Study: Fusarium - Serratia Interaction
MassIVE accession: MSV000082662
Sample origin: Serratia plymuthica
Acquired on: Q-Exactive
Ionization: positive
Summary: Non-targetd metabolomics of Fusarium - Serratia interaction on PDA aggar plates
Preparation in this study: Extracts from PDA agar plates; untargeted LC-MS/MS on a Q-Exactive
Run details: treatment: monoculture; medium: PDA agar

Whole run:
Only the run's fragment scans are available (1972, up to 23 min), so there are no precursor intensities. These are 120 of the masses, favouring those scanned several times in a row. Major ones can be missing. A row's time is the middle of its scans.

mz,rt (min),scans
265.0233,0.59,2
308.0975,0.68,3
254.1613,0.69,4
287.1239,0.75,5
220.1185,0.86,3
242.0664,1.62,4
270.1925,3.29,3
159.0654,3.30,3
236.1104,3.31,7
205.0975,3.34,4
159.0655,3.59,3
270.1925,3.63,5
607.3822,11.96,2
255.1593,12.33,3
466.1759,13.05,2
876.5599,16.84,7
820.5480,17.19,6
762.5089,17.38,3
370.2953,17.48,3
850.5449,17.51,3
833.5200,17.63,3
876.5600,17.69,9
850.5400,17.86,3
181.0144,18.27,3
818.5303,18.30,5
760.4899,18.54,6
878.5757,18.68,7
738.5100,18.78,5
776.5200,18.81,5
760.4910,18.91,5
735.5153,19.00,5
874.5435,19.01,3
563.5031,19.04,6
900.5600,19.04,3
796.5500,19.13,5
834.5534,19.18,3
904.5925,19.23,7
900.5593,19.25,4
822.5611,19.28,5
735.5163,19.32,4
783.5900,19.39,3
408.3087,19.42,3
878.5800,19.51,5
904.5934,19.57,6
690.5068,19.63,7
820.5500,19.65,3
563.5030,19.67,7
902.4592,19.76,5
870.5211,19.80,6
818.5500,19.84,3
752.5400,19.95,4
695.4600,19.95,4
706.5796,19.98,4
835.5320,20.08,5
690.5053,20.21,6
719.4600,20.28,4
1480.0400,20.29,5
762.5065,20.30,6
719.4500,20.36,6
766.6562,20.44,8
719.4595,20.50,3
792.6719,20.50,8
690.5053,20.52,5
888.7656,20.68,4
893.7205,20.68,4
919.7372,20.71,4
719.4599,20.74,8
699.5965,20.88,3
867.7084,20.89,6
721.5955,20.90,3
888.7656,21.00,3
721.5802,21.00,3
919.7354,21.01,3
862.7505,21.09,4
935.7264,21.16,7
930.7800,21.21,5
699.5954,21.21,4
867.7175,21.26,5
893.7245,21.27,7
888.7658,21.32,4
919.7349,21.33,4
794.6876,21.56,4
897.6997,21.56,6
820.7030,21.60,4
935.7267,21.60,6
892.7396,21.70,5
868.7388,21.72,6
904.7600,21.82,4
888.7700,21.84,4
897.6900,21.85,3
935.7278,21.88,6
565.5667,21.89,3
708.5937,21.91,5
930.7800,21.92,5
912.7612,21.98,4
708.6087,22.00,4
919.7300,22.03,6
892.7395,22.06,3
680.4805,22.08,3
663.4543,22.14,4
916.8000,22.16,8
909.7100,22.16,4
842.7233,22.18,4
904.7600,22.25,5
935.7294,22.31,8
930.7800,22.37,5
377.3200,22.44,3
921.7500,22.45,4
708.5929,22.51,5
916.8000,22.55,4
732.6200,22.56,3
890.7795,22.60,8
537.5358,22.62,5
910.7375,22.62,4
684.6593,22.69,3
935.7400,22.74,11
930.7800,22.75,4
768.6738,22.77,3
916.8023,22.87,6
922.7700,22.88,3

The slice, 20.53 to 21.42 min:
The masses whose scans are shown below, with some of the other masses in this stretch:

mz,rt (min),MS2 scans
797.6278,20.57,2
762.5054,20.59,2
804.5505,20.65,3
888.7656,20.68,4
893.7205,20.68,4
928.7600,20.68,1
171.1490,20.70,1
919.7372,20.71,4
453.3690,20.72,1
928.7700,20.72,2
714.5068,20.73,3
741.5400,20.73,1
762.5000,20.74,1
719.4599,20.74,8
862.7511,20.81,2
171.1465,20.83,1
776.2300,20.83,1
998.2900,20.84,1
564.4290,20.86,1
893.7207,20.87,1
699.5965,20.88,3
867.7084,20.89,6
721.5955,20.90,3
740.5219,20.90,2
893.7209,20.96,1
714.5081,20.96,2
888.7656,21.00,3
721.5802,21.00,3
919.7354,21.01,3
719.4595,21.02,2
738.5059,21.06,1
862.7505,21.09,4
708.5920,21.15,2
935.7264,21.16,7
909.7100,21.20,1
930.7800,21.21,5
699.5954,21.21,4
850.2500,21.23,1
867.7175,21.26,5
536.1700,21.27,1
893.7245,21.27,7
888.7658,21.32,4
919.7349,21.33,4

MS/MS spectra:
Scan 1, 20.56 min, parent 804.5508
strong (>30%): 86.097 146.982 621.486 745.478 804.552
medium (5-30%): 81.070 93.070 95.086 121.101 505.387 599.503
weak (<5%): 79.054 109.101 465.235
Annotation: Tentatively the lipid PC 36:4 (C44H80NO8P, [M+Na]+).
Peak assignments:
  804.552: C44H80NNaO8P+ (precursor)
  745.478: C41H71NaO8P+
  146.982: C2H5NaO4P+
  121.101: C9H13+
  109.101: C8H13+
  95.086: C7H11+
  93.070: C7H9+
  86.097: C5H12N+
  81.070: C6H9+
  79.054: C6H7+

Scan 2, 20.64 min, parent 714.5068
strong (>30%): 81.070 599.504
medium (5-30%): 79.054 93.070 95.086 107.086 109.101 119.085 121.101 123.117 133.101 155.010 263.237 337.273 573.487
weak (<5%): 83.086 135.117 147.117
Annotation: Composition C39H73NO8P+; not identified further. Class: Glycerophospholipids.
Peak assignments:
  573.487: C37H65O4+
  337.273: C21H37O3+
  263.237: C18H31O+
  155.010: C3H8O5P+
  147.117: C11H15+
  135.117: C10H15+
  133.101: C10H13+
  123.117: C9H15+
  121.101: C9H13+
  119.085: C9H11+
  109.101: C8H13+
  107.086: C8H11+
  95.086: C7H11+
  93.070: C7H9+
  83.086: C6H11+
  81.070: C6H9+
  79.054: C6H7+

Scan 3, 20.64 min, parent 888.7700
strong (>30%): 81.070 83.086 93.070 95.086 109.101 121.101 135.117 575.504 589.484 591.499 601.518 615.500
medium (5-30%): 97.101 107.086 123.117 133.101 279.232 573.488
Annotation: Best ion formula, uncertain: C55H102NO7+.
Peak assignments:
  615.500: C39H67O5+
  601.518: C39H69O4+
  591.499: C37H67O5+
  589.484: C37H65O5+
  575.504: C37H67O4+
  573.488: C37H65O4+
  279.232: C18H31O2+
  135.117: C10H15+
  133.101: C10H13+
  123.117: C9H15+
  121.101: C9H13+
  109.101: C8H13+
  107.086: C8H11+
  97.101: C7H13+
  95.086: C7H11+
  93.070: C7H9+
  83.086: C6H11+
  81.070: C6H9+

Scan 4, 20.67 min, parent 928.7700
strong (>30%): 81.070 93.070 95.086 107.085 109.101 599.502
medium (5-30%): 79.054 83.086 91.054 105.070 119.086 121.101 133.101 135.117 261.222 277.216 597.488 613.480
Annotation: Small ions: 135.117 C10H15+, 133.101 C10H13+, 121.101 C9H13+, 119.086 C9H11+, 109.101 C8H13+, 107.085 C8H11+, 105.070 C8H9+, 95.086 C7H11+, 93.070 C7H9+, 91.054 C7H7+, 83.086 C6H11+, 81.070 C6H9+, 79.054 C6H7+.

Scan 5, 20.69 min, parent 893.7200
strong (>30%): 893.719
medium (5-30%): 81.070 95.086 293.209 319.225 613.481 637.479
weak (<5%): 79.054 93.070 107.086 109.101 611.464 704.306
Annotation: Best ion formula, uncertain: C55H98NaO7+.
Peak assignments:
  893.719: C55H98NaO7+ (precursor)
  637.479: C39H66NaO5+
  611.464: C37H64NaO5+
  319.225: C18H32NaO3+
  293.209: C16H30NaO3+
  109.101: C8H13+
  107.086: C8H11+
  95.086: C7H11+
  93.070: C7H9+
  81.070: C6H9+
  79.054: C6H7+

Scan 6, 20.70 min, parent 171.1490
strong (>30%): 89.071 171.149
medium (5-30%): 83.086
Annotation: Ion C9H19N2O+, likely [M+H]+ of C9H18N2O; structure open.
Peak assignments:
  171.149: C9H19N2O+ (precursor)
  89.071: C3H9N2O+
  83.086: C6H11+

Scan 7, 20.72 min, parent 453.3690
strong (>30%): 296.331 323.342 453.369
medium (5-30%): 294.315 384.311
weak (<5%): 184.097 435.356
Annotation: Best ion formula, uncertain: C26H49N2O4+.
Peak assignments:
  453.369: C26H49N2O4+ (precursor)
  435.356: C26H47N2O3+
  384.311: C22H42NO4+
  323.342: C21H43N2+
  296.331: C20H42N+
  294.315: C20H40N+
  184.097: C9H14NO3+

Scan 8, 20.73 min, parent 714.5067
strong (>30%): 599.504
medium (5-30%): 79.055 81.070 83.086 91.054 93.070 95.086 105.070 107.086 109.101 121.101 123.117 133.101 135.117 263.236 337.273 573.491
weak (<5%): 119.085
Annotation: Composition C39H73NO8P+; not identified further. Class: Glycerophospholipids.
Peak assignments:
  337.273: C21H37O3+
  263.236: C18H31O+
  135.117: C10H15+
  133.101: C10H13+
  123.117: C9H15+
  121.101: C9H13+
  119.085: C9H11+
  109.101: C8H13+
  107.086: C8H11+
  105.070: C8H9+
  95.086: C7H11+
  93.070: C7H9+
  91.054: C7H7+
  83.086: C6H11+
  81.070: C6H9+
  79.055: C6H7+

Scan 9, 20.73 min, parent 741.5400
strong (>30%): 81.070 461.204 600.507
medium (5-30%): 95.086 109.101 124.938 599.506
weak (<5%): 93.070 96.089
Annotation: Small ions: 109.101 C8H13+, 95.086 C7H11+, 81.070 C6H9+.

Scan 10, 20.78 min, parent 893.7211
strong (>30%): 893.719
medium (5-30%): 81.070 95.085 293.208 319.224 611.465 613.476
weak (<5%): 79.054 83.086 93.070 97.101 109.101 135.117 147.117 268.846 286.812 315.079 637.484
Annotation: Best ion formula, uncertain: C55H98NaO7+.
Peak assignments:
  893.719: C55H98NaO7+ (precursor)
  319.224: C18H32NaO3+
  293.208: C16H30NaO3+
  147.117: C11H15+
  135.117: C10H15+
  109.101: C8H13+
  97.101: C7H13+
  95.085: C7H11+
  93.070: C7H9+
  83.086: C6H11+
  81.070: C6H9+
  79.054: C6H7+

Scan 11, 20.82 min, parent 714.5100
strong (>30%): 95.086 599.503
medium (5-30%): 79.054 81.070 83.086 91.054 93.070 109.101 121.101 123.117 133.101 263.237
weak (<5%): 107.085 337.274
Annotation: Composition C39H73NO8P+; not identified further. Class: Glycerophospholipids.
Peak assignments:
  337.274: C21H37O3+
  263.237: C18H31O+
  133.101: C10H13+
  123.117: C9H15+
  121.101: C9H13+
  109.101: C8H13+
  107.085: C8H11+
  95.086: C7H11+
  93.070: C7H9+
  91.054: C7H7+
  83.086: C6H11+
  81.070: C6H9+
  79.054: C6H7+

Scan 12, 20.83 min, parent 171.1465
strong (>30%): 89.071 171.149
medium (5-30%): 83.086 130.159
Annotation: Ion C9H19N2O+, likely [M+H]+ of C9H18N2O; structure open.
Peak assignments:
  171.149: C9H19N2O+ (precursor)
  89.071: C3H9N2O+
  83.086: C6H11+

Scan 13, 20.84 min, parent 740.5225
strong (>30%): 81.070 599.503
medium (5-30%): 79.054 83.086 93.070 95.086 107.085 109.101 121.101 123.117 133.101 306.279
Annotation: Fragments are those of a phosphatidylethanolamine. Mass fits PE 36:4, C41H74NO8P, as [M+H]+.
Peak assignments:
  599.503: C39H67O4+
  306.279: C20H36NO+
  133.101: C10H13+
  123.117: C9H15+
  121.101: C9H13+
  109.101: C8H13+
  107.085: C8H11+
  95.086: C7H11+
  93.070: C7H9+
  83.086: C6H11+
  81.070: C6H9+
  79.054: C6H7+

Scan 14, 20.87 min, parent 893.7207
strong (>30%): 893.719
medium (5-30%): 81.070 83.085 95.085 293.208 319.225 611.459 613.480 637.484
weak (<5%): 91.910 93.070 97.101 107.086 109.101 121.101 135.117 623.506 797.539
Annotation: Best ion formula, uncertain: C55H98NaO7+.
Peak assignments:
  893.719: C55H98NaO7+ (precursor)
  637.484: C39H66NaO5+
  623.506: C41H67O4+
  613.480: C37H66NaO5+
  293.208: C16H30NaO3+
  135.117: C10H15+
  121.101: C9H13+
  109.101: C8H13+
  107.086: C8H11+
  97.101: C7H13+
  95.085: C7H11+
  93.070: C7H9+
  83.085: C6H11+
  81.070: C6H9+

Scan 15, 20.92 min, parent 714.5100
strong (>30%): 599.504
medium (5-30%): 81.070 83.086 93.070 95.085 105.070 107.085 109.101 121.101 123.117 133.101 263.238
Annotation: Composition C39H73NO8P+; not identified further. Class: Glycerophospholipids.
Peak assignments:
  263.238: C18H31O+
  133.101: C10H13+
  123.117: C9H15+
  121.101: C9H13+
  109.101: C8H13+
  107.085: C8H11+
  105.070: C8H9+
  95.085: C7H11+
  93.070: C7H9+
  83.086: C6H11+
  81.070: C6H9+

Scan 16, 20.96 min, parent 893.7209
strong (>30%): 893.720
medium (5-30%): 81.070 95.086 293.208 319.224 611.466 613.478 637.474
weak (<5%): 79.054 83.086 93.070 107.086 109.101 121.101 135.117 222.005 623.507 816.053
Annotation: Best ion formula, uncertain: C55H98NaO7+.
Peak assignments:
  893.720: C55H98NaO7+ (precursor)
  623.507: C41H67O4+
  613.478: C37H66NaO5+
  319.224: C18H32NaO3+
  293.208: C16H30NaO3+
  135.117: C10H15+
  121.101: C9H13+
  109.101: C8H13+
  107.086: C8H11+
  95.086: C7H11+
  93.070: C7H9+
  83.086: C6H11+
  81.070: C6H9+
  79.054: C6H7+

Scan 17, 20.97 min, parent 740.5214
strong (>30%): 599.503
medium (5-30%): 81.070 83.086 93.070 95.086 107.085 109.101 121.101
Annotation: PE 36:4, C41H74NO8P, [M+H]+; phosphatidylethanolamine by its class-specific fragments.
Peak assignments:
  599.503: C39H67O4+
  121.101: C9H13+
  109.101: C8H13+
  107.085: C8H11+
  95.086: C7H11+
  93.070: C7H9+
  83.086: C6H11+
  81.070: C6H9+

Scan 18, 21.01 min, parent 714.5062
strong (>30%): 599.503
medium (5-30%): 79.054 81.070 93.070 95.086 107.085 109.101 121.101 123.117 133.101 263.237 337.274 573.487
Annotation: Composition C39H73NO8P+; not identified further. Class: Glycerophospholipids.
Peak assignments:
  573.487: C37H65O4+
  337.274: C21H37O3+
  263.237: C18H31O+
  133.101: C10H13+
  123.117: C9H15+
  121.101: C9H13+
  109.101: C8H13+
  107.085: C8H11+
  95.086: C7H11+
  93.070: C7H9+
  81.070: C6H9+
  79.054: C6H7+

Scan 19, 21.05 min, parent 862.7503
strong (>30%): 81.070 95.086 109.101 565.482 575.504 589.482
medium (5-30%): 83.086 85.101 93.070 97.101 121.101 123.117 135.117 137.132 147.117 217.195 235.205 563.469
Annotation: Ion C53H100NO7+, likely [M+NH4]+ of C53H96O7; structure open. Class: Glycerolipids.
Peak assignments:
  589.482: C37H65O5+
  575.504: C37H67O4+
  565.482: C35H65O5+
  563.469: C35H63O5+
  235.205: C16H27O+
  217.195: C16H25+
  147.117: C11H15+
  137.132: C10H17+
  135.117: C10H15+
  123.117: C9H15+
  121.101: C9H13+
  109.101: C8H13+
  97.101: C7H13+
  95.086: C7H11+
  93.070: C7H9+
  85.101: C6H13+
  83.086: C6H11+
  81.070: C6H9+

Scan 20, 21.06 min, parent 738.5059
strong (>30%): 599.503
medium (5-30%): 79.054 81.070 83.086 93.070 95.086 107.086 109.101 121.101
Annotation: Probably PE 34:2, C39H74NO8P, as [M+Na]+. This ion alone may not settle the call.
Peak assignments:
  599.503: C37H68NaO4+
  121.101: C9H13+
  109.101: C8H13+
  107.086: C8H11+
  95.086: C7H11+
  93.070: C7H9+
  83.086: C6H11+
  81.070: C6H9+
  79.054: C6H7+

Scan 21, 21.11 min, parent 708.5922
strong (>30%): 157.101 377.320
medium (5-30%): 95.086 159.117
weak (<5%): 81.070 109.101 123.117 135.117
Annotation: Ion C46H78NO4+, likely [M+NH4]+ of C46H74O4; structure open. Class: Steroids and steroid derivatives.
Peak assignments:
  377.320: C28H41+
  159.117: C12H15+
  157.101: C12H13+
  135.117: C10H15+
  123.117: C9H15+
  109.101: C8H13+
  95.086: C7H11+
  81.070: C6H9+
Candidates for C46H74O4 [M+NH4]+, with the chance of each:
  CCCCCC=CCC=CCCCCCCCC(=O)OC1CCC2(C)C3CCC4(C)C(C(C)C=CC(C)C(C)C)CCC4C34C=CC2(C1)OO4 24%
  Erinarol C, CCC=CCC=CCC=CCCCCCCCC(=O)OC1C=C2C3CCC(C(C)C=CC(C)C(C)C)C3(C)CCC2C2(C)CCC(O)CC12O 4%
  not listed 72%

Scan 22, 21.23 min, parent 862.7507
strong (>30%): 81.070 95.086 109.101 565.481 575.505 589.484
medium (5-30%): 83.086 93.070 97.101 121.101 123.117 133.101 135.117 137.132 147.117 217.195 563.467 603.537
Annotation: Ion C53H100NO7+, likely [M+NH4]+ of C53H96O7; structure open. Class: Glycerolipids.
Peak assignments:
  603.537: C39H71O4+
  589.484: C37H65O5+
  575.505: C37H67O4+
  565.481: C35H65O5+
  563.467: C35H63O5+
  217.195: C16H25+
  147.117: C11H15+
  137.132: C10H17+
  135.117: C10H15+
  133.101: C10H13+
  123.117: C9H15+
  121.101: C9H13+
  109.101: C8H13+
  97.101: C7H13+
  95.086: C7H11+
  93.070: C7H9+
  83.086: C6H11+
  81.070: C6H9+

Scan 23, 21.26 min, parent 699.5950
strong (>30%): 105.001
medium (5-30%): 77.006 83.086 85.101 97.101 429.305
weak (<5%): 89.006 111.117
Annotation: Best ion formula, uncertain: C42H83O5S+.
Peak assignments:
  429.305: C24H45O4S+
  111.117: C8H15+
  105.001: C3H5O2S+
  97.101: C7H13+
  89.006: C3H5OS+
  85.101: C6H13+
  83.086: C6H11+
  77.006: C2H5OS+
Candidates for C42H82O5S [M+H]+, with the chance of each:
  octadecyl 3-(3-octadecoxy-3-oxopropyl)sulfinylpropanoate, CCCCCCCCCCCCCCCCCCOC(=O)CCS(=O)CCC(=O)OCCCCCCCCCCCCCCCCCC 23%
  CC(C)CCCCCCCCCCCCCCCOC(=O)CC[S+]([O-])CCC(=O)OCCCCCCCCCCCCCCCC(C)C (in silico) 3%
  not listed 74%

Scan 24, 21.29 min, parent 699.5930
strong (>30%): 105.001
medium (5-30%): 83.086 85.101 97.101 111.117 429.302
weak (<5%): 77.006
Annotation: Best ion formula, uncertain: C42H83O5S+.
Peak assignments:
  429.302: C24H45O4S+
  111.117: C8H15+
  105.001: C3H5O2S+
  97.101: C7H13+
  85.101: C6H13+
  83.086: C6H11+
  77.006: C2H5OS+
Candidates for C42H82O5S [M+H]+, with the chance of each:
  octadecyl 3-(3-octadecoxy-3-oxopropyl)sulfinylpropanoate, CCCCCCCCCCCCCCCCCCOC(=O)CCS(=O)CCC(=O)OCCCCCCCCCCCCCCCCCC 23%
  CC(C)CCCCCCCCCCCCCCCOC(=O)CC[S+]([O-])CCC(=O)OCCCCCCCCCCCCCCCC(C)C (in silico) 3%
  not listed 74%

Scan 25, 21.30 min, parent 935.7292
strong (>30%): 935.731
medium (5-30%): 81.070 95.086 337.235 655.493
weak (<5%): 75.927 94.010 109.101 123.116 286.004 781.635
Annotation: Best ion formula, uncertain: C57H100NaO8+.
Peak assignments:
  935.731: C57H100NaO8+ (precursor)
  337.235: C18H34NaO4+
  123.116: C9H15+
  109.101: C8H13+
  95.086: C7H11+
  81.070: C6H9+

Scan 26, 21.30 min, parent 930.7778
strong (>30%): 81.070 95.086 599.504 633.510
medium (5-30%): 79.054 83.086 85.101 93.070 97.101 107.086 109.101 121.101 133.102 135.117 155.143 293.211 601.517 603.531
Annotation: Best ion formula, uncertain: C57H104NO8+.
Peak assignments:
  633.510: C39H69O6+
  601.517: C39H69O4+
  599.504: C39H67O4+
  293.211: C18H29O3+
  155.143: C10H19O+
  135.117: C10H15+
  133.102: C10H13+
  121.101: C9H13+
  109.101: C8H13+
  107.086: C8H11+
  97.101: C7H13+
  95.086: C7H11+
  93.070: C7H9+
  85.101: C6H13+
  83.086: C6H11+
  81.070: C6H9+
  79.054: C6H7+

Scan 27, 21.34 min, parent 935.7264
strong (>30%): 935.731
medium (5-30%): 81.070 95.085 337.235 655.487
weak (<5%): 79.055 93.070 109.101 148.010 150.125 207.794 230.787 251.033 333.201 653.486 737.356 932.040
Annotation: Best ion formula, uncertain: C57H100NaO8+.
Peak assignments:
  935.731: C57H100NaO8+ (precursor)
  337.235: C18H34NaO4+
  109.101: C8H13+
  95.085: C7H11+
  93.070: C7H9+
  81.070: C6H9+
  79.055: C6H7+

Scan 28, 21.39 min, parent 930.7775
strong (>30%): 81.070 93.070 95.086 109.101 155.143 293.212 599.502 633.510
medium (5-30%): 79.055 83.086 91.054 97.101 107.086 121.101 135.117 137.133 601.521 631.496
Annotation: Best ion formula, uncertain: C57H104NO8+.
Peak assignments:
  633.510: C39H69O6+
  631.496: C39H67O6+
  601.521: C39H69O4+
  599.502: C39H67O4+
  293.212: C18H29O3+
  155.143: C10H19O+
  137.133: C10H17+
  135.117: C10H15+
  121.101: C9H13+
  109.101: C8H13+
  107.086: C8H11+
  97.101: C7H13+
  95.086: C7H11+
  93.070: C7H9+
  91.054: C7H7+
  83.086: C6H11+
  81.070: C6H9+
  79.055: C6H7+

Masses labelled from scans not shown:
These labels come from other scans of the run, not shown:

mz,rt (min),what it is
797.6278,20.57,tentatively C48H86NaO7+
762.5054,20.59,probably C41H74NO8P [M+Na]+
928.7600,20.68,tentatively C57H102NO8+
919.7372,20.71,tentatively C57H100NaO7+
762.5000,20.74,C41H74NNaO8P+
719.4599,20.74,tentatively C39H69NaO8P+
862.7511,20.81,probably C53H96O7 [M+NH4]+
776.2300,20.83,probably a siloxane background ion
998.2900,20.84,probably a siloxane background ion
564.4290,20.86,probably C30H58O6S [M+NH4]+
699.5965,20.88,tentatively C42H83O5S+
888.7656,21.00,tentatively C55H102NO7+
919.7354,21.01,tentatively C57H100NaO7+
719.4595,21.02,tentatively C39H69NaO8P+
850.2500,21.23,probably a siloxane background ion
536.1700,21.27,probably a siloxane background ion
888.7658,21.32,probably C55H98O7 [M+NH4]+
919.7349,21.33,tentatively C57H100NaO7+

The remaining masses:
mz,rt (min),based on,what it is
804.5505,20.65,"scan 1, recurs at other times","tentatively PC 36:4, C44H80NO8P [M+Na]+ (perhaps background, or a peak's tail)"
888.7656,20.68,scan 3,tentatively C55H102NO7+
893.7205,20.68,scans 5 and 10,tentatively C55H98NaO7+
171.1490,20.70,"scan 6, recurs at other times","probably C9H18N2O [M+H]+ (perhaps background, or a peak's tail)"
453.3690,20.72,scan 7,tentatively C26H49N2O4+
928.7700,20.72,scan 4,unknown
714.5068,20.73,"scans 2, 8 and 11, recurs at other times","C39H73NO8P+ (perhaps background, or a peak's tail)"
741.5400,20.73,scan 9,unknown
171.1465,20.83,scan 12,probably C9H18N2O [M+H]+
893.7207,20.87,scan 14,tentatively C55H98NaO7+
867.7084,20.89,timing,probably [M+Na]+ of the molecule that gives 862.7511 (C53H96O7)
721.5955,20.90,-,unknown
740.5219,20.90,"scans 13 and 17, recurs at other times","PE 36:4, C41H74NO8P [M+H]+ (perhaps background, or a peak's tail)"
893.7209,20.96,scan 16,tentatively C55H98NaO7+
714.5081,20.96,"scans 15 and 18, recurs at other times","C39H73NO8P+ (perhaps background, or a peak's tail)"
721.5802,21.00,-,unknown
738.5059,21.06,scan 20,"likely PE 34:2, C39H74NO8P [M+Na]+"
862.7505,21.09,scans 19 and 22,probably C53H96O7 [M+NH4]+
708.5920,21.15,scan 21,probably C46H74O4 [M+NH4]+
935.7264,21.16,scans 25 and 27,tentatively C57H100NaO8+
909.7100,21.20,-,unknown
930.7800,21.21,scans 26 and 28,tentatively C57H104NO8+
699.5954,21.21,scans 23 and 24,tentatively C42H83O5S+
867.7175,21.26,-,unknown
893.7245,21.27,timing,probably [M+Na]+ of the molecule that gives 888.7658 (C55H98O7)

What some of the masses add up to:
- At 20.81 min, 2 masses probably come from one molecule, C53H96O7: 862.7511 [M+NH4]+ and 867.7084 [M+Na]+.
- At 21.32 min, 2 masses probably come from one molecule, C55H98O7: 888.7658 [M+NH4]+ and 893.7245 [M+Na]+.